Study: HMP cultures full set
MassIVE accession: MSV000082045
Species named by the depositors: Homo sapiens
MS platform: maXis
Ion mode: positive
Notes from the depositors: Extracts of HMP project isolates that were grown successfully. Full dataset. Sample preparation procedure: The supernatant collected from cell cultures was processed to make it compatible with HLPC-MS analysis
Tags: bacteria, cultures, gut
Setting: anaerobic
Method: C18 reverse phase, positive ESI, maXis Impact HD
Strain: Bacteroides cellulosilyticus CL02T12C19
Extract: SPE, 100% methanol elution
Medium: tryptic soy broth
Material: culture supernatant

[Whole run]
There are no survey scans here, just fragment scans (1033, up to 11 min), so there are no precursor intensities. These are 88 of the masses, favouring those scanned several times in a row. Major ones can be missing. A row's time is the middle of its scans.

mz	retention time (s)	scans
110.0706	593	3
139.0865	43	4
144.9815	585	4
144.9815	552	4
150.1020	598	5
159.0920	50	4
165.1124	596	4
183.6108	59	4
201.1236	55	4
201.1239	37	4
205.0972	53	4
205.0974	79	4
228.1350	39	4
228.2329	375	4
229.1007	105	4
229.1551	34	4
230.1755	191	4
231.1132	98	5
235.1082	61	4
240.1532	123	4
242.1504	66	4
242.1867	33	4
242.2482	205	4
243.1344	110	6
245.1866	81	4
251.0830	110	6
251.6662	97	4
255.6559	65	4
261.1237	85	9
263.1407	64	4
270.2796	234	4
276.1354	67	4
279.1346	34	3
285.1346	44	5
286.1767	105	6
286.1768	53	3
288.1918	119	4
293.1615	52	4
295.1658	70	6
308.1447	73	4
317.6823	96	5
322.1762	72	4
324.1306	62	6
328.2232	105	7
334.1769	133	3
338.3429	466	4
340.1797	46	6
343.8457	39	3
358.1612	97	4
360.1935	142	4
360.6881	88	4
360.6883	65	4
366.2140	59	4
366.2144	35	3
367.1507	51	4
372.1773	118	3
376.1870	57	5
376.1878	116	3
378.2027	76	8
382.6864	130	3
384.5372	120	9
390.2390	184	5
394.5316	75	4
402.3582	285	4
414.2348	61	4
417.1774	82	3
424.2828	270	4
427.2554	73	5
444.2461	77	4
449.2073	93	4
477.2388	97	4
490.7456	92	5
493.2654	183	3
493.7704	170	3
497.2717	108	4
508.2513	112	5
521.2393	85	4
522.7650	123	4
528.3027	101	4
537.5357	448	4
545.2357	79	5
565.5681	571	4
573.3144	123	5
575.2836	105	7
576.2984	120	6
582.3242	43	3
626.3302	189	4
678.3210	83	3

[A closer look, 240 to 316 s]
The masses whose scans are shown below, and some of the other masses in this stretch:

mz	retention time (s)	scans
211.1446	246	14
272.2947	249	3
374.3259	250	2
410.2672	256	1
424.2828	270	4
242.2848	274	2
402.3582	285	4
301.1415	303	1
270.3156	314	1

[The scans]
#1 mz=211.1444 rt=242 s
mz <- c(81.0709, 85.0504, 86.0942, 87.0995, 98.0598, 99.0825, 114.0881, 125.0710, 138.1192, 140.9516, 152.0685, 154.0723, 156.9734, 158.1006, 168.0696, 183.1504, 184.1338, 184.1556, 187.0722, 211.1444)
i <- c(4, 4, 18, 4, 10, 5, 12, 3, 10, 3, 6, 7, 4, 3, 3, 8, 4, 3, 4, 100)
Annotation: Ion formula probably C11H19N2O2+.

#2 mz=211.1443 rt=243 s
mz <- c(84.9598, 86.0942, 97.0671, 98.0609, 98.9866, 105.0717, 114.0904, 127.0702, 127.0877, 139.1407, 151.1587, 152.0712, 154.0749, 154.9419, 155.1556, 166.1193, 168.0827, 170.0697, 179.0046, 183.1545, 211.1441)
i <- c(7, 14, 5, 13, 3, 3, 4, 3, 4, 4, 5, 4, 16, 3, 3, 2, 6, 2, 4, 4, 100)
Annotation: Ion formula C11H19N2O2+; adduct and structure open.

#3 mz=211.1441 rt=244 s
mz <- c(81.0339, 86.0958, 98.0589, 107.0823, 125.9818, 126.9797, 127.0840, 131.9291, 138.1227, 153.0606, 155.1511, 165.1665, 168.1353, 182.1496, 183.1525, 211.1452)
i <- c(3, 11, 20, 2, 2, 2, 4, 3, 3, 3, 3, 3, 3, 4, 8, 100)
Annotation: Ion C11H19N2O2+, likely [M+H]+ of C11H18N2O2; structure open.
Assigned peaks:
  81.0339: C5H5O+
  86.0958: C5H12N+
  98.0589: C5H8NO+
  107.0823: C3H11N2O2+
  211.1452: C11H19N2O2+ (precursor)
Possible structures for C11H18N2O2 [M+H]+ (probability):
  Cyclo(proline-leucine), CC(C)CC1NC(=O)C2CCCN2C1=O (0.12)
  CCCCC1NC(=O)C2CCCN2C1=O (0.07)
  not listed (0.81)

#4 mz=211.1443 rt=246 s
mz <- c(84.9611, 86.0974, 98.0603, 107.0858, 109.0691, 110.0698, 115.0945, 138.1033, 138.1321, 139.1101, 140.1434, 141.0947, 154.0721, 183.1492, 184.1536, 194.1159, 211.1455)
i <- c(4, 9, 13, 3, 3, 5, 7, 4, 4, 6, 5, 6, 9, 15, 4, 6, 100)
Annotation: Precursor loses CO to 183.1492. Formula candidates: C11H19N2O2+ 0.92. Top candidate: [M+H]+ of C11H18N2O2. Under C11H19N2O2+: peaks explained: 194.1159 C11H16NO2+, 183.1492 C10H19N2O+, 140.1434 C9H18N+, 107.0858 C8H11+, 98.0603 C5H8NO+, 86.0974 C5H12N+. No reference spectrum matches.

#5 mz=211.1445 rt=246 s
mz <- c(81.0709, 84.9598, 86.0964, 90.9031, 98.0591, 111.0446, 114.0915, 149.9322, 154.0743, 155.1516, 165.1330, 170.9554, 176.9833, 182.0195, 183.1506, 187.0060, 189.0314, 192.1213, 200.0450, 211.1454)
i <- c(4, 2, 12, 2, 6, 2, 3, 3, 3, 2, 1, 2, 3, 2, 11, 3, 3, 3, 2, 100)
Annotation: [M+H]+ of C11H18N2O2; a weak lead is Cyclo(proline-leucine), CC(C)CC1NC(=O)C2CCCN2C1=O or something close to it.

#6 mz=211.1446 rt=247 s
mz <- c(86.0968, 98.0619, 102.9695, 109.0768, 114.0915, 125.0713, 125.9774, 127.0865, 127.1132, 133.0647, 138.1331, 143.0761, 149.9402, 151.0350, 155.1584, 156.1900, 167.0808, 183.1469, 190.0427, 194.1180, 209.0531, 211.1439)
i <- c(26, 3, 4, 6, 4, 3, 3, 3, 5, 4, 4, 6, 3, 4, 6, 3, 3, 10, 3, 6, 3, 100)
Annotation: Ion formula C11H19N2O2+; adduct and structure open.

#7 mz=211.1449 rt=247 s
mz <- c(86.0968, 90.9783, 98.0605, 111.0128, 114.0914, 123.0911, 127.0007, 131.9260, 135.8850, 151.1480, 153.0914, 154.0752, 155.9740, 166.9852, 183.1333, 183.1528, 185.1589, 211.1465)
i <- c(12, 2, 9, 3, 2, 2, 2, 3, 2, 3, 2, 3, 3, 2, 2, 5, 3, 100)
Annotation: Low-mass fragments fit 123.0911 C7H11N2+, 98.0605 C5H8NO+, 86.0968 C5H12N+. Commonly read as 86.0968 (leucine or isoleucine immonium), though other structures fit. Formula: undetermined. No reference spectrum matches.

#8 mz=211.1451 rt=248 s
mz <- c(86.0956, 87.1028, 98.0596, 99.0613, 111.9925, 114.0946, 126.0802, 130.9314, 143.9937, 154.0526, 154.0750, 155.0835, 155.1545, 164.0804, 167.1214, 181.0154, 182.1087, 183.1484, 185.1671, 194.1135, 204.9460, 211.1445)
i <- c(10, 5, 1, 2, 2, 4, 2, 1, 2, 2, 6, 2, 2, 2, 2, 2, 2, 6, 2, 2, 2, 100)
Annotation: [M+H]+ of C11H18N2O2; a weak lead is Cyclo(proline-leucine), CC(C)CC1NC(=O)C2CCCN2C1=O or something close to it.

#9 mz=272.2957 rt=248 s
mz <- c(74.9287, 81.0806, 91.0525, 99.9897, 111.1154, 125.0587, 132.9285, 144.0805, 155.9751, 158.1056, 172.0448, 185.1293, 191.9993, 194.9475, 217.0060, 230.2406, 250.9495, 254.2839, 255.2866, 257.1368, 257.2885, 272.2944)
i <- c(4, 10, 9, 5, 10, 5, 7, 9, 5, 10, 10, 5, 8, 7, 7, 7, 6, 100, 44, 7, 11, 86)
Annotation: Ion C17H38NO+, likely [M+H]+ of C17H37NO; structure open.
Assigned peaks:
  111.1154: C8H15+
  254.2839: C17H36N+ (H2O lost)
  272.2944: C17H38NO+ (precursor)
Possible structures for C17H37NO [M+H]+ (probability):
  1-desoxymethylsphinganine (m17:0), CCCCCCCCCCCCCCCC(O)CN (0.27)
  not listed (0.73)

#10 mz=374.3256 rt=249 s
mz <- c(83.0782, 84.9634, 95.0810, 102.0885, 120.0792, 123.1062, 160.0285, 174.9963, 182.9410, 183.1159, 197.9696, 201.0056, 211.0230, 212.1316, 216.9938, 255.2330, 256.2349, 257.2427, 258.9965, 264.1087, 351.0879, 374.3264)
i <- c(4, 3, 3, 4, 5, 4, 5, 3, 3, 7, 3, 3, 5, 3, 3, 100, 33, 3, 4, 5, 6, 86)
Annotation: Ion formula probably C21H44NO4+. A better scan would help confirm this.
Assigned peaks:
  255.2330: C16H31O2+
  374.3264: C21H44NO4+ (precursor)

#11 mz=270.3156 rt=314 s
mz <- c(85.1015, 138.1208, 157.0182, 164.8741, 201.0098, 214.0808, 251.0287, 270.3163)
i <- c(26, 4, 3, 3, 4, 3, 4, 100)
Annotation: Ion formula C18H40N+; adduct and structure open. Class: Organonitrogen compounds.
Assigned peaks:
  85.1015: C6H13+
  270.3163: C18H40N+ (precursor)

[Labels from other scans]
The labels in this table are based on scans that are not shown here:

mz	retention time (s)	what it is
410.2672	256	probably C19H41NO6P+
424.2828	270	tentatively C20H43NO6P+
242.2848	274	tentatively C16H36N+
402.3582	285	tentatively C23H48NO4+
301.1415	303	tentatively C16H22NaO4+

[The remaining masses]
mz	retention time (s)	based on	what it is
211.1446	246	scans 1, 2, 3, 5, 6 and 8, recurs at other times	tentatively Cyclo(proline-leucine) or an isomer, C11H18N2O2 [M+H]+ (perhaps background, or a peak's tail)
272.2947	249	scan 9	probably C17H37NO [M+H]+
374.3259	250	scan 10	tentatively C21H44NO4+
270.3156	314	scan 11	C18H40N+